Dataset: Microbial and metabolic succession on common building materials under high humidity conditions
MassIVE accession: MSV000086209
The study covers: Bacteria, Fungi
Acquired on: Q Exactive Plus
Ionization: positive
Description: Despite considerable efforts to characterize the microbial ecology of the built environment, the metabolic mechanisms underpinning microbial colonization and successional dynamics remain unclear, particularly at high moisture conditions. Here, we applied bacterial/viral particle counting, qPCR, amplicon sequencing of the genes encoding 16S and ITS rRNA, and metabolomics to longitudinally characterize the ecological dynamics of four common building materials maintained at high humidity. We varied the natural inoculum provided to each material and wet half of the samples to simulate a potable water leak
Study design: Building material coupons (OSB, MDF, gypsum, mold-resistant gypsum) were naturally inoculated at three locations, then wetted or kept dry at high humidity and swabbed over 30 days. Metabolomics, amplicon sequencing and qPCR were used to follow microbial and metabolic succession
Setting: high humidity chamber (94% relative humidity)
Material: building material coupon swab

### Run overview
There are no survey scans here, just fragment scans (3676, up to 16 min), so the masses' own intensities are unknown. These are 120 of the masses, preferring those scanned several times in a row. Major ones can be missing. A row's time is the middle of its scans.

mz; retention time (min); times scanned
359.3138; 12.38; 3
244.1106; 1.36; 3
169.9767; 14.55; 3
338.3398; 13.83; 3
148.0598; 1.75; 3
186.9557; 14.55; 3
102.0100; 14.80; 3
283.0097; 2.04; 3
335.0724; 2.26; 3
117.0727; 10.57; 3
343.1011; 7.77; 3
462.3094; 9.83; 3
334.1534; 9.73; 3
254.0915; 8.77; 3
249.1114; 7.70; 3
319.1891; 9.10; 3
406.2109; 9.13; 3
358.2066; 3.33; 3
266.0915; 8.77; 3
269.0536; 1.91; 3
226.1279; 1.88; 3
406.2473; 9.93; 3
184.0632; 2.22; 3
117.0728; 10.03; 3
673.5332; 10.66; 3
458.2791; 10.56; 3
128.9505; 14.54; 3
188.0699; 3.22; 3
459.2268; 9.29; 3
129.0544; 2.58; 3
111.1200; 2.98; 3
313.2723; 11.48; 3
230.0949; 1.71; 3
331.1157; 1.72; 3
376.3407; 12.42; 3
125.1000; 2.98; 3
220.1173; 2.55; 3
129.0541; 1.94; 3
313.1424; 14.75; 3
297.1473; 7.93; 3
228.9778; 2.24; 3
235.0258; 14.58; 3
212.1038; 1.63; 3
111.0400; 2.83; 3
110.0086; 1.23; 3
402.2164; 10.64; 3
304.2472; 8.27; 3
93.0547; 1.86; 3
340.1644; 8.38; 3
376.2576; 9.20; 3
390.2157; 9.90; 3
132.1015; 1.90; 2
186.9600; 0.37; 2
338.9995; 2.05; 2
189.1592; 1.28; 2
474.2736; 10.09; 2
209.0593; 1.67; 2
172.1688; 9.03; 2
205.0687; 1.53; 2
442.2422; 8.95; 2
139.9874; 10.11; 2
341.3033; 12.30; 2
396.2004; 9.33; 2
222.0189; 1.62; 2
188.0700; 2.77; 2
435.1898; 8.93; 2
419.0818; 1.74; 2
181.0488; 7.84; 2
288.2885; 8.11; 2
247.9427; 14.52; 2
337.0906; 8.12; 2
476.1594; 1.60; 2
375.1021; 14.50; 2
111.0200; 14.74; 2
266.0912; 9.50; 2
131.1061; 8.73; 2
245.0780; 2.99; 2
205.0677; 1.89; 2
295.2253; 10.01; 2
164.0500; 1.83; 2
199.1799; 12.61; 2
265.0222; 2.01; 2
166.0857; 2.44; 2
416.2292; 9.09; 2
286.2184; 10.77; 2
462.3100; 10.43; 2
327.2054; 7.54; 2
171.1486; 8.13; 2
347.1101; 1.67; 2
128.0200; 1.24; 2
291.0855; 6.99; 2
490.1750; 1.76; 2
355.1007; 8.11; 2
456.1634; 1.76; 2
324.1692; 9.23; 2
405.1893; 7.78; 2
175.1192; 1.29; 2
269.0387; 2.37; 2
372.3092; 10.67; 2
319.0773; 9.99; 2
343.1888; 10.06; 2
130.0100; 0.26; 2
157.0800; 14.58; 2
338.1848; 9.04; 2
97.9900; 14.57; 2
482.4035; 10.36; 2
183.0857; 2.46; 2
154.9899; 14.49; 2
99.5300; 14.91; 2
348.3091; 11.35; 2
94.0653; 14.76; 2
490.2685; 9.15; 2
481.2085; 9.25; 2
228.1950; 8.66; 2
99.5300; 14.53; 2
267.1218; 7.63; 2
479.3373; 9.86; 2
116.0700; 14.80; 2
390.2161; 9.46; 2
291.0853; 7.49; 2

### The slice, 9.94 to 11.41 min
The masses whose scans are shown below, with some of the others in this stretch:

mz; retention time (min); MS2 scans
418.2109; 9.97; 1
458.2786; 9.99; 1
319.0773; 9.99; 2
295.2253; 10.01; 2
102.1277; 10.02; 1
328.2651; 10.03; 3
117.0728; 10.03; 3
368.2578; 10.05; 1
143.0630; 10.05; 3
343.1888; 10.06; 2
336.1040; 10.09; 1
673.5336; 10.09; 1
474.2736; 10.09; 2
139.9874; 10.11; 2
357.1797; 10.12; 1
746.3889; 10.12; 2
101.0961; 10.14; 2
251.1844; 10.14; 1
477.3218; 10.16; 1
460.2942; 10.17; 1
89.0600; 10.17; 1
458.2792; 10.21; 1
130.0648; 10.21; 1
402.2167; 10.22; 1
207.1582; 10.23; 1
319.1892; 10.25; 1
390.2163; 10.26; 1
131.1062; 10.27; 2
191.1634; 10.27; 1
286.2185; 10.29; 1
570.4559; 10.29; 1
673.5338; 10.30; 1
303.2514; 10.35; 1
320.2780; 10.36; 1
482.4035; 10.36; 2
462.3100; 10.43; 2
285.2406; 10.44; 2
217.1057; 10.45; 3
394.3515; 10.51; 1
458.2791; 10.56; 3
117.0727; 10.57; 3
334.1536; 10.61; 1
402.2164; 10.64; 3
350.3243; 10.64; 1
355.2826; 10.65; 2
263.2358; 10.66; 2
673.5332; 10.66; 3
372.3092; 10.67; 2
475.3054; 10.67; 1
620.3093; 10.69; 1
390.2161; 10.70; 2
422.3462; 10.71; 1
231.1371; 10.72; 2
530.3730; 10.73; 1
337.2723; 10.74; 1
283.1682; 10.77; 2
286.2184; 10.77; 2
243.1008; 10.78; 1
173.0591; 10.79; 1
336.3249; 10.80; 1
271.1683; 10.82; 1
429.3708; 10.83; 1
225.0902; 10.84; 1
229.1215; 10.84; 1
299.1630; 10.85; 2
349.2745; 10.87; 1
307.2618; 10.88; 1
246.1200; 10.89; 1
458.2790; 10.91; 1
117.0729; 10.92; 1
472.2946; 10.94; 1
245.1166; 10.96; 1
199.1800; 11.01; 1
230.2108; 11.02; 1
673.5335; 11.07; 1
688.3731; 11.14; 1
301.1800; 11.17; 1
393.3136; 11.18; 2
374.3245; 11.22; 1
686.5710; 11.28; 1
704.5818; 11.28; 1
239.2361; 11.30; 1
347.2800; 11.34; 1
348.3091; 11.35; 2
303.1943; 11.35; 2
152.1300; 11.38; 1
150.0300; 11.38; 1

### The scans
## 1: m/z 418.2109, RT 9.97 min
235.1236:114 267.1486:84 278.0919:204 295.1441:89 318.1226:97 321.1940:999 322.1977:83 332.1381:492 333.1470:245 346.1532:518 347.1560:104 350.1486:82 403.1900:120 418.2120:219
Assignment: Ranked ion formulas (unconfirmed): C25H28N3O3+, score 0.45.

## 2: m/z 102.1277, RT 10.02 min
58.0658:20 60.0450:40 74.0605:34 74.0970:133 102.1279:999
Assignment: Likely Triethylamine, CCN(CC)CC (C6H15N, [M+H]+). Estimated probability 0.81.
Ranked candidates for C6H15N [M+H]+: Triethylamine, CCN(CC)CC (0.81) | other (0.19)
Peaks: 58.0658: C3H8N+ loss of C3H8 | 74.0970: C4H12N+ loss of C2H4 | 102.1279: C6H16N+ (precursor)

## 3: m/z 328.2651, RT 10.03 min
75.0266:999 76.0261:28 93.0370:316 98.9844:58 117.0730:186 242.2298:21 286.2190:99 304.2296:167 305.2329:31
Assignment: Ranked ion formulas (unconfirmed): C19H38NOS+, score 0.30.

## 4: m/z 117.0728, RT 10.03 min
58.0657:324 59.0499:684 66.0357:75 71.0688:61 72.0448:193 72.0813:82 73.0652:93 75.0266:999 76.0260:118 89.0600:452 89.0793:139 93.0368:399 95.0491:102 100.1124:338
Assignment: Best ion formula, uncertain: C6H13S+. A better scan would help confirm this. Much of the strong signal is not assigned to this ion.

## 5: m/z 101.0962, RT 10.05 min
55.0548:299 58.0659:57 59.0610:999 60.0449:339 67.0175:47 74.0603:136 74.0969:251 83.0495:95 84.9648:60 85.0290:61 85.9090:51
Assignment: Best ion formula, uncertain: C6H13O+. Much of the strong signal is not assigned to this ion.

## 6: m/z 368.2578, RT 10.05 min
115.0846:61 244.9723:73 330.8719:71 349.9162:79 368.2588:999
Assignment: Best ion formula, uncertain: C24H34NO2+. A better scan would help confirm this.

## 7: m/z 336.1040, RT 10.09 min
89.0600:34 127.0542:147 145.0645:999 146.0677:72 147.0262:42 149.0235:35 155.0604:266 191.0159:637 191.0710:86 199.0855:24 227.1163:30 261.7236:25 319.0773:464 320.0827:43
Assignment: Best ion formula, uncertain: C20H18NO2S+. Estimated probability 0.61.
Ranked candidates for C20H14O2S [M+NH4]+: 1-naphthalen-1-ylsulfonylnaphthalene, O=S(=O)(c1cccc2ccccc12)c1cccc2ccccc12 (0.21) | 2-naphthalen-2-ylsulfonylnaphthalene, O=S(=O)(c1ccc2ccccc2c1)c1ccc2ccccc2c1 (0.11) | 2-naphthalen-1-ylsulfonylnaphthalene, O=S(=O)(c1ccc2ccccc2c1)c1cccc2ccccc12 (0.06) | other (0.62)
Peaks: 127.0542: C10H7+ | 145.0645: C10H9O+ loss of C10H9NOS | 147.0262: C9H7S+ loss of C11H11NO2 | 191.0159: C10H7O2S+ loss of C10H11N | 319.0773: C20H15O2S+ loss of NH3

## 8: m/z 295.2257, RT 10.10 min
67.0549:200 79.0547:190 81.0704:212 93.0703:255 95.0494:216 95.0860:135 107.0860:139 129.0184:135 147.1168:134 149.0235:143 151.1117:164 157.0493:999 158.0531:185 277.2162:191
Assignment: Ion C18H31O3+, likely [M+H]+ of C18H30O3; structure open. Estimated probability 0.83.
Peaks: 67.0549: C5H7+ | 79.0547: C6H7+ | 81.0704: C6H9+ | 93.0703: C7H9+ | 95.0494: C6H7O+ | 95.0860: C7H11+ | 107.0860: C8H11+ loss of C10H20O3 | 147.1168: C11H15+ loss of C7H16O3 | 151.1117: C10H15O+ loss of C8H16O2 | 277.2162: C18H29O2+ loss of H2O

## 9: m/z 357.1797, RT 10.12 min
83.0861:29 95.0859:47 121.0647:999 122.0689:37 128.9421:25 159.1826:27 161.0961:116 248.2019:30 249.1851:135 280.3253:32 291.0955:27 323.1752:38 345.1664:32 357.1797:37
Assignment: Best ion formula, uncertain: C20H25N2O4+. Estimated probability 0.82.
Peaks: 95.0859: C7H11+ | 121.0647: C8H9O+ | 161.0961: C11H13O+ loss of C9H12N2O3 | 357.1797: C20H25N2O4+ (precursor)

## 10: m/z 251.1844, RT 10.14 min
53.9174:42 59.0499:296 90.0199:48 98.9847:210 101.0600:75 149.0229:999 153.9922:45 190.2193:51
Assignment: Low-mass fragments fit 59.0499 C3H7O+.

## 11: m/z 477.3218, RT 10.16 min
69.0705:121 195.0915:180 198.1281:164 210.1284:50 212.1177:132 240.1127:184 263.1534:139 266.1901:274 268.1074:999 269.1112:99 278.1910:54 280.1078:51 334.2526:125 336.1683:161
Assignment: Best ion formula, uncertain: C29H41N4O2+. Estimated probability 0.51.
Peaks: 69.0705: C5H9+ | 195.0915: C13H11N2+ | 198.1281: C14H16N+ | 210.1284: C15H16N+ | 212.1177: C13H14N3+ | 240.1127: C14H14N3O+ | 263.1534: C18H19N2+ | 266.1901: C19H24N+ | 268.1074: C15H14N3O2+ | 278.1910: C20H24N+ loss of C9H17N3O2 | 280.1078: C16H14N3O2+ loss of C13H27N | 334.2526: C24H32N+ loss of C5H9N3O2

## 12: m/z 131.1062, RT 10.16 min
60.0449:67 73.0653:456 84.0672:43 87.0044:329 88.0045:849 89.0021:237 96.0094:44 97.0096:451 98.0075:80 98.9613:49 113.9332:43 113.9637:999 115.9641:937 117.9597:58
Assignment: Ion C7H15O2+, likely [M+H]+ of C7H14O2; structure open. Much of the strong signal is not assigned to this ion.

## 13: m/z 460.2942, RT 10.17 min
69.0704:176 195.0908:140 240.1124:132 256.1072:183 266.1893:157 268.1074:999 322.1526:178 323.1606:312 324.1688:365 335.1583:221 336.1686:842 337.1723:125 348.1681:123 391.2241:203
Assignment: Tentatively Dehydroechinulin, C=CC(C)(C)c1[nH]c2c(CC=C(C)C)cc(CC=C(C)C)cc2c1C=C1NC(=O)C(C)NC1=O or a related isomer (C29H37N3O2, [M+H]+). Estimated probability 0.50.
Ranked candidates for C29H37N3O2 [M+H]+: Dehydroechinulin, C=CC(C)(C)c1[nH]c2c(CC=C(C)C)cc(CC=C(C)C)cc2c1C=C1NC(=O)C(C)NC1=O (0.15) | Cristatin A, C=CC(C)(C)c1[nH]c2c(CC=C(C)C)c(CC=C(C)C)ccc2c1C=C1NC(=O)C(C)NC1=O (0.09) | Dehydrovariecolorin L, C=CC(C)(C)c1[nH]c2ccc(CC=C(C)C)c(CC=C(C)C)c2c1C=C1NC(=O)C(C)NC1=O (0.08) | other (0.68)
Peaks: 69.0704: C5H9+ | 195.0908: C13H11N2+ | 240.1124: C14H14N3O+ | 256.1072: C14H14N3O2+ | 266.1893: C19H24N+ loss of C10H14N2O2 | 268.1074: C15H14N3O2+ loss of C14H24 | 324.1688: C19H22N3O2+ loss of C10H16 | 336.1686: C20H22N3O2+ loss of C9H16 | 391.2241: C24H29N3O2+•

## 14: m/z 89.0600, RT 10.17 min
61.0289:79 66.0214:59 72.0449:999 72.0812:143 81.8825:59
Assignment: The ion is C4H9O2+. A better scan would help confirm this. Much of the strong signal is not assigned to this ion.

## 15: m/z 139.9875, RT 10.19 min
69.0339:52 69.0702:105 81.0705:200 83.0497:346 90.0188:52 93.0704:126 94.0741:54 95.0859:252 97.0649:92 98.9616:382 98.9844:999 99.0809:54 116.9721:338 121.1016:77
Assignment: Unassigned.

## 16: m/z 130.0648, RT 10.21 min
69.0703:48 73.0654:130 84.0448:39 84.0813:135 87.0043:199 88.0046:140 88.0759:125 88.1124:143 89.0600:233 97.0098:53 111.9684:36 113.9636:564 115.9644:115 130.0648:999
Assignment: Best ion formula, uncertain: C9H8N+. Possibly formed in the source. Much of the strong signal is not assigned to this ion.

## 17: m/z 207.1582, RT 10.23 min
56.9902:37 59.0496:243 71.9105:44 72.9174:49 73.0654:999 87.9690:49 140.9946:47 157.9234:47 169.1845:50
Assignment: Ion C10H23O4+, likely [M+H]+ of C10H22O4; structure open. A better scan would help confirm this. Estimated probability 0.93.
Ranked candidates for C10H22O4 [M+H]+: COCC(C)OCC(C)OCC(C)O (0.39) | 2-[2-(2-methoxypropoxy)propoxy]propan-1-ol, COC(C)COC(C)COC(C)CO (0.04) | other (0.57)
Peaks: 59.0496: C3H7O+ loss of C7H16O3 | 73.0654: C4H9O+ loss of C6H14O3

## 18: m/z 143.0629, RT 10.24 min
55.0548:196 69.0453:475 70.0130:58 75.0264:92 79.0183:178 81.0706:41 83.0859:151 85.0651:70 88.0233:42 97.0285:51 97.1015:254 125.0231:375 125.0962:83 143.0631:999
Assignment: Best ion formula, uncertain: C6H11N2S+. This spectrum alone may not be enough to confirm it.

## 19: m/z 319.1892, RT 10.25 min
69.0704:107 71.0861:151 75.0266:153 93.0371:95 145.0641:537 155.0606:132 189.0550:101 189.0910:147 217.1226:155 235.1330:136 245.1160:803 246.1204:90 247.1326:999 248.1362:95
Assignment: Ion C19H27O4+, likely [M+H]+ of C19H26O4; structure open. Estimated probability 0.74.
Peaks: 69.0704: C5H9+ | 71.0861: C5H11+ | 145.0641: C10H9O+ loss of C9H18O3 | 189.0550: C11H9O3+ loss of C8H18O | 189.0910: C12H13O2+ loss of C7H14O2 | 217.1226: C14H17O2+ loss of C5H10O2 | 235.1330: C14H19O3+ loss of C5H8O | 245.1160: C15H17O3+ loss of C4H10O | 247.1326: C15H19O3+ loss of C4H8O

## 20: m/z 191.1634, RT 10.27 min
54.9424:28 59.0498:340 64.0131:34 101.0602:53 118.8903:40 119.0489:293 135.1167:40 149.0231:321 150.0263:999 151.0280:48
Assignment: Best ion formula, uncertain: C10H23O3+. Much of the strong signal is not assigned to this ion.

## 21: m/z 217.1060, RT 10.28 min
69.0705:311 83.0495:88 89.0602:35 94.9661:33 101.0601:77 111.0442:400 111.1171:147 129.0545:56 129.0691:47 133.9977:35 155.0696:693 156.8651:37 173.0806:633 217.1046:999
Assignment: Ranked ion formulas (unconfirmed): C10H17O5+, score 0.84. Top candidate: [M+H]+ of C10H16O5. Assuming C10H17O5+: fragment formulas: 173.0806 C8H13O4+, 155.0696 C8H11O3+, 129.0545 C6H9O3+, 111.1171 C8H15+, 111.0442 C6H7O2+, 101.0601 C5H9O2+, 89.0602 C4H9O2+, 83.0495 C5H7O+, 69.0705 C5H9+.

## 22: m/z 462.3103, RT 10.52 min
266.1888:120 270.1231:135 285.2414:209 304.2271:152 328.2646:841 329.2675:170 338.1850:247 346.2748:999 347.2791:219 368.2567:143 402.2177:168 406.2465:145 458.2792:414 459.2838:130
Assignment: Likely echinulin, C=CC(C)(C)c1[nH]c2c(CC=C(C)C)cc(CC=C(C)C)cc2c1CC1N=C(O)C(C)N=C1O (C29H39N3O2, [M+H]+). A better scan would help confirm this. Estimated probability 0.76.
Ranked candidates for C29H39N3O2 [M+H]+: echinulin, C=CC(C)(C)c1[nH]c2c(CC=C(C)C)cc(CC=C(C)C)cc2c1CC1N=C(O)C(C)N=C1O (0.76) | C=CC(C)(C)c1[nH]c2cc(CC=C(C)C)c(CC=C(C)C)cc2c1CC1NC(=O)C(C)NC1=O (0.03) | other (0.21)
Peaks: 266.1888: C19H24N+ loss of C10H16N2O2 | 270.1231: C15H16N3O2+ loss of C14H24 | 304.2271: C19H30NO2+ loss of C10H10N2 | 328.2646: C22H34NO+ loss of C7H6N2O | 338.1850: C20H24N3O2+ loss of C9H16 | 346.2748: C22H36NO2+ loss of C7H4N2 | 368.2567: C24H34NO2+ loss of C5H6N2 | 406.2465: C25H32N3O2+ loss of C4H8

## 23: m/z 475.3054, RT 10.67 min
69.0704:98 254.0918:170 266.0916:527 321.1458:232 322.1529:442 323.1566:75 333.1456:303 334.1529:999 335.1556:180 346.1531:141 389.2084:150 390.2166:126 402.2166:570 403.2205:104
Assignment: Ion C29H39N4O2+, likely [M+NH4]+ of C29H35N3O2; structure open. Estimated probability 0.98.
Peaks: 69.0704: C5H9+ | 254.0918: C14H12N3O2+ | 266.0916: C15H12N3O2+ | 321.1458: C19H19N3O2+• | 322.1529: C19H20N3O2+ loss of C10H19N | 333.1456: C20H19N3O2+• | 334.1529: C20H20N3O2+ loss of C9H19N | 346.1531: C21H20N3O2+ loss of C8H19N | 389.2084: C24H27N3O2+• | 390.2166: C24H28N3O2+ loss of C5H11N | 402.2166: C25H28N3O2+ loss of C4H11N

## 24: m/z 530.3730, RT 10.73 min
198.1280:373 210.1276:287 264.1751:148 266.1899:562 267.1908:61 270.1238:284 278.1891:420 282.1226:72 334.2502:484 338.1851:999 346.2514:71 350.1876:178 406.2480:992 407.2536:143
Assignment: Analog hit: echinulin | C=CC(C)(C)c1[nH]c2c(CC=C(C)C)cc(CC=C(C)C)cc2c1CC1NC(=O)C(C)NC1=O | [M+H]+ | delta +68.0626 | +C5H8. Ion C34H48N3O2+, neutral C34H47N3O2. The formula is firmer than the structure.
Peaks: 198.1280: C14H16N+ | 210.1276: C15H16N+ | 264.1751: C19H22N+ | 266.1899: C19H24N+ | 270.1238: C15H16N3O2+ | 278.1891: C20H24N+ | 282.1226: C16H16N3O2+ | 334.2502: C19H32N3O2+ loss of C15H16 | 338.1851: C20H24N3O2+ loss of C14H24 | 346.2514: C25H32N+ loss of C9H16N2O2 | 350.1876: C21H24N3O2+ loss of C13H24 | 406.2480: C25H32N3O2+ loss of C9H16

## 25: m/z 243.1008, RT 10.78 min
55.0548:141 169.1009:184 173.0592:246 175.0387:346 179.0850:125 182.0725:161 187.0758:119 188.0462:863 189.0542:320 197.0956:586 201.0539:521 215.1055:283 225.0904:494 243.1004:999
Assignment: The ion is C15H15O3+. Estimated probability 1.00.
Peaks: 55.0548: C4H7+ loss of C11H8O3 | 169.1009: C13H13+ loss of C2H2O3 | 173.0592: C11H9O2+ loss of C4H6O | 175.0387: C10H7O3+ loss of C5H8 | 179.0850: C14H11+ loss of CH2O2 + H2O | 182.0725: C13H10O+• | 187.0758: C12H11O2+ loss of C3H4O | 188.0462: C11H8O3+• | 189.0542: C11H9O3+ loss of C4H6 | 197.0956: C14H13O+ loss of CH2O2 | 201.0539: C12H9O3+ loss of C3H6 | 215.1055: C14H15O2+ loss of CO | 225.0904: C15H13O2+ loss of H2O | 243.1004: C15H15O3+ (precursor)

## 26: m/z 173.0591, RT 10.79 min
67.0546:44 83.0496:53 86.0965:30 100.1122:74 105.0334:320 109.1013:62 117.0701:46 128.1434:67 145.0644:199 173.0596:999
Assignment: The ion is C11H9O2+. Possibly formed in the source. Estimated probability 1.00.
Peaks: 105.0334: C7H5O+ loss of C4H4O | 117.0701: C9H9+ loss of C2O2 | 145.0644: C10H9O+ loss of CO | 173.0596: C11H9O2+ (precursor)

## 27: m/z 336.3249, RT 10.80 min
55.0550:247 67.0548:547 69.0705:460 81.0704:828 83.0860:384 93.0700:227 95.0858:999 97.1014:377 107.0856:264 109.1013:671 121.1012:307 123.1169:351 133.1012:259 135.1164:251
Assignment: The ion is C22H42NO+. Estimated probability 0.97.
Peaks: 55.0550: C4H7+ | 67.0548: C5H7+ | 69.0705: C5H9+ | 81.0704: C6H9+ | 83.0860: C6H11+ | 93.0700: C7H9+ | 95.0858: C7H11+ | 97.1014: C7H13+ | 107.0856: C8H11+ | 109.1013: C8H13+ | 121.1012: C9H13+ | 123.1169: C9H15+ | 133.1012: C10H13+ | 135.1164: C10H15+

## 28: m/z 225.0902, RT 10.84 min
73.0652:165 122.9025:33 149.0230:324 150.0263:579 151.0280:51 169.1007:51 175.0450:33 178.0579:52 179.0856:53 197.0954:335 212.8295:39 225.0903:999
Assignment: The ion is C15H13O2+. This ion alone may not settle the call.

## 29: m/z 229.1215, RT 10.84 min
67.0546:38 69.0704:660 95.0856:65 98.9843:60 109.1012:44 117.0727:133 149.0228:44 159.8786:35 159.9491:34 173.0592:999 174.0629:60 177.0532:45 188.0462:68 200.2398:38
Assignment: Ion C15H17O2+, likely [M+H]+ of C15H16O2; structure open. Estimated probability 0.94.
Ranked candidates for C15H16O2 [M+H]+: a 2-demethylmenaquinol, CC(C)=CCc1cc(O)c2ccccc2c1O (0.36) | 1-(3-methylbut-2-enyl)naphthalene-2,7-diol, CC(C)=CCc1c(O)ccc2ccc(O)cc12 (0.03) | other (0.61)
Peaks: 69.0704: C5H9+ loss of C10H8O2 | 95.0856: C7H11+ loss of C8H6O2 | 109.1012: C8H13+ loss of C7H4O2 | 173.0592: C11H9O2+ loss of C4H8

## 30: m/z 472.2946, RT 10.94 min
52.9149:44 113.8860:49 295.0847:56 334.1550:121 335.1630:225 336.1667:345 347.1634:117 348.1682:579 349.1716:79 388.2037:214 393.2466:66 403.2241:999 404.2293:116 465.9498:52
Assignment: Ion C30H38N3O2+, likely [M+H]+ of C30H37N3O2; structure open. Estimated probability 0.91.
Peaks: 334.1550: C20H20N3O2+ loss of C10H18 | 335.1630: C20H21N3O2+• | 347.1634: C21H21N3O2+• | 388.2037: C24H26N3O2+ loss of C6H12 | 403.2241: C25H29N3O2+•

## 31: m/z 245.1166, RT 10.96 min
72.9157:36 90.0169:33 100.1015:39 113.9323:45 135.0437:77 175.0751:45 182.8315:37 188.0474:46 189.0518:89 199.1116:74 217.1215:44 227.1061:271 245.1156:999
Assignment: The ion is C15H17O3+. Estimated probability 1.00.
Peaks: 135.0437: C8H7O2+ loss of C7H10O | 175.0751: C11H11O2+ loss of C4H6O | 188.0474: C11H8O3+• | 199.1116: C14H15O+ loss of CH2O2 | 217.1215: C14H17O2+ loss of CO | 227.1061: C15H15O2+ loss of H2O | 245.1156: C15H17O3+ (precursor)

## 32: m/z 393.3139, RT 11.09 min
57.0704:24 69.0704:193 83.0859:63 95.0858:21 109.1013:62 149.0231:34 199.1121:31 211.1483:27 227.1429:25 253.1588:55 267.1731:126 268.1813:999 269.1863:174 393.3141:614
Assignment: The ion is C28H41O+. Estimated probability 0.91. Class: Steroids and steroid derivatives.
Ranked candidates for C28H40O [M+H]+: CC(C)C(C)C=CC(C)C1CC=C2C3=C(CCC21C)C1(C)CCC(=O)C=C1CC3 (in silico) (0.10) | other (0.90)
Peaks: 69.0704: C5H9+ | 83.0859: C6H11+ | 109.1013: C8H13+ | 253.1588: C18H21O+ loss of C10H20 | 267.1731: C19H23O+ loss of C9H18 | 268.1813: C19H24O+• | 393.3141: C28H41O+ (precursor)

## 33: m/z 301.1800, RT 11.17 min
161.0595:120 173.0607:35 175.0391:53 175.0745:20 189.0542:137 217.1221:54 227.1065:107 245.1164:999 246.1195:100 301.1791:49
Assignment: [M+H]+ of C19H24O3; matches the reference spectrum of CCCC=CC=Cc1c(O)cc(C=CC(C)C)c(O)c1C=O.
Peaks: 161.0595: C10H9O2+ loss of C9H16O | 173.0607: C11H9O2+ loss of C8H16O | 175.0391: C10H7O3+ loss of C9H18 | 175.0745: C11H11O2+ loss of C8H14O | 189.0542: C11H9O3+ loss of C8H16 | 217.1221: C14H17O2+ loss of C5H8O | 227.1065: C15H15O2+ loss of C4H10O | 245.1164: C15H17O3+ loss of C4H8 | 301.1791: C19H25O3+ (precursor)

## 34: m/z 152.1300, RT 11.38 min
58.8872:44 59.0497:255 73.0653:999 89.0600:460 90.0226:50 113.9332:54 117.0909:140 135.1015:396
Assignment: No confident match or formula.

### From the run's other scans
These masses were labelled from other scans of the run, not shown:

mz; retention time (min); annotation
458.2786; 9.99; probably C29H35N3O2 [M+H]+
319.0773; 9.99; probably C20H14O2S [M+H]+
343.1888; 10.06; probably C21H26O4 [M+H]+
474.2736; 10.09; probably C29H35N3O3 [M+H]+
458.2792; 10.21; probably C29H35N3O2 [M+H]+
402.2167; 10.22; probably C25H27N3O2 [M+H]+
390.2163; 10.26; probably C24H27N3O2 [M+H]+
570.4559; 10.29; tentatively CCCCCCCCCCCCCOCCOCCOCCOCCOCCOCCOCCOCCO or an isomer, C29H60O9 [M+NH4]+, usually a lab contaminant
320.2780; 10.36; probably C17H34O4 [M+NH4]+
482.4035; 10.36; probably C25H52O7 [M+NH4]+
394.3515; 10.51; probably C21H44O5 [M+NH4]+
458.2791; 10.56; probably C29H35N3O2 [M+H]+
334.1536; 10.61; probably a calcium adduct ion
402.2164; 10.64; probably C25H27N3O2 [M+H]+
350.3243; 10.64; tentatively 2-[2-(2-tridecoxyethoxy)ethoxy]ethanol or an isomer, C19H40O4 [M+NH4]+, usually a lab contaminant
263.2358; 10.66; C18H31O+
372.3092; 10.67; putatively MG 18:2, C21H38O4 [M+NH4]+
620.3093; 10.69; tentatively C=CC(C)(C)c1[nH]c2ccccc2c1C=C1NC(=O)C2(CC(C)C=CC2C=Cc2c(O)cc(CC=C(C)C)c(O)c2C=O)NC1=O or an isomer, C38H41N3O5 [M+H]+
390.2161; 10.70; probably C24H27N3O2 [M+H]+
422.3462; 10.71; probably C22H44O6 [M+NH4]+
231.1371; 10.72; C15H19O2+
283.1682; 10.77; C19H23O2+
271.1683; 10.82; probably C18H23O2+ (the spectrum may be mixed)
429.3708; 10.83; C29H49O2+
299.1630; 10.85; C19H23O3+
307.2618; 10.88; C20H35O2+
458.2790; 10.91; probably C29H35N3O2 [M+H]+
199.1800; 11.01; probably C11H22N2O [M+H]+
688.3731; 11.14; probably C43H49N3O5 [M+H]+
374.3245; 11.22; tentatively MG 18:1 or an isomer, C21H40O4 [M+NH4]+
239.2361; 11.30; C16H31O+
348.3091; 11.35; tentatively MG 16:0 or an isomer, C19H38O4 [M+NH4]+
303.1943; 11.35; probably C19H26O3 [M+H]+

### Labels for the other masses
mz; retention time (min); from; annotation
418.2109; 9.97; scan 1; no label
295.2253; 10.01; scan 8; probably C18H30O3 [M+H]+
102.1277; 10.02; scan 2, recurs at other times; likely Triethylamine, C6H15N [M+H]+, usually a lab contaminant (perhaps background, or a peak's tail)
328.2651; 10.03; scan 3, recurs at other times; no label (perhaps background, or a peak's tail)
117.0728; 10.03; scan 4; tentatively C6H13S+ (the spectrum may be mixed)
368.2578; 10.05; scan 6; tentatively C24H34NO2+
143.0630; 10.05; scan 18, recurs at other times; tentatively C6H11N2S+ (perhaps background, or a peak's tail)
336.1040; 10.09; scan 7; tentatively C20H18NO2S+
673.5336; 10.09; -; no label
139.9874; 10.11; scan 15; no label
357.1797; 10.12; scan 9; tentatively C20H25N2O4+
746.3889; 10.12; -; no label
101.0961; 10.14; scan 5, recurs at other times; tentatively C6H13O+ (the spectrum may be mixed) (perhaps background, or a peak's tail)
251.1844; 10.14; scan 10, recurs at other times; no label (perhaps background, or a peak's tail)
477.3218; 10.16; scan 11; tentatively C29H41N4O2+
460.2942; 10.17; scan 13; tentatively Dehydroechinulin or an isomer, C29H37N3O2 [M+H]+
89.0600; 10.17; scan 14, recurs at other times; probably C4H9O2+ (the spectrum may be mixed) (perhaps background, or a peak's tail)
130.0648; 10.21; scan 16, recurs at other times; tentatively C9H8N+ (the spectrum may be mixed) (perhaps background, or a peak's tail)
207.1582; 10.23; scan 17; probably C10H22O4 [M+H]+
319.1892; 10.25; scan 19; probably C19H26O4 [M+H]+
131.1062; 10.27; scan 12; probably C7H14O2 [M+H]+ (the spectrum may be mixed)
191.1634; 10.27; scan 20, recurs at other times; tentatively C10H23O3+ (the spectrum may be mixed) (perhaps background, or a peak's tail)
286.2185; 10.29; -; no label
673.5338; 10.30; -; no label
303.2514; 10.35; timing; probably [M+H]+ of the molecule that gives 320.2780 (C17H34O4)
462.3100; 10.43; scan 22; likely echinulin, C29H39N3O2 [M+H]+
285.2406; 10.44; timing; probably [M+H-H2O]+ of the molecule that gives 320.2780 (C17H34O4)
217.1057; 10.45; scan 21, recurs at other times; no label (perhaps background, or a peak's tail)
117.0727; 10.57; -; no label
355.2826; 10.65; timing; probably [M+H]+ of the molecule that gives 372.3092 (putatively MG 18:2)
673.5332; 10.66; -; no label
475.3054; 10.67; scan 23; probably C29H35N3O2 [M+NH4]+
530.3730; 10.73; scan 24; probably C34H47N3O2 [M+H]+
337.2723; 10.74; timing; probably [M+H-H2O]+ of the molecule that gives 372.3092 (putatively MG 18:2)
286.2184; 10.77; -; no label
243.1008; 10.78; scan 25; C15H15O3+
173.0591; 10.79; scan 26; C11H9O2+
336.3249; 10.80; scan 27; C22H42NO+
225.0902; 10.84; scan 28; probably C15H13O2+
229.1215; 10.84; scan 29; probably C15H16O2 [M+H]+
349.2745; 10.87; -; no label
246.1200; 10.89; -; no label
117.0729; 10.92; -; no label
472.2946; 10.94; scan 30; probably C30H37N3O2 [M+H]+
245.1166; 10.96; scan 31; C15H17O3+
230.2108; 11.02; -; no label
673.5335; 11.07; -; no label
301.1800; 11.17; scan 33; putatively CCCC=CC=Cc1c(O)cc(C=CC(C)C)c(O)c1C=O, C19H24O3 [M+H]+
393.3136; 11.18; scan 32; C28H41O+
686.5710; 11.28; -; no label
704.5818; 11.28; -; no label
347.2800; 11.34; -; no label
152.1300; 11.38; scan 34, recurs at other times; no label (perhaps background, or a peak's tail)
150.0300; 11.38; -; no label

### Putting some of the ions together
- At 10.36 min, 3 masses probably come from one molecule, C17H34O4: 320.2780 [M+NH4]+, 303.2514 [M+H]+ and 285.2406 [M+H-H2O]+.
- At 10.67 min, 3 masses probably come from one molecule, putatively MG 18:2 (C21H38O4): 372.3092 [M+NH4]+, 355.2826 [M+H]+ and 337.2723 [M+H-H2O]+.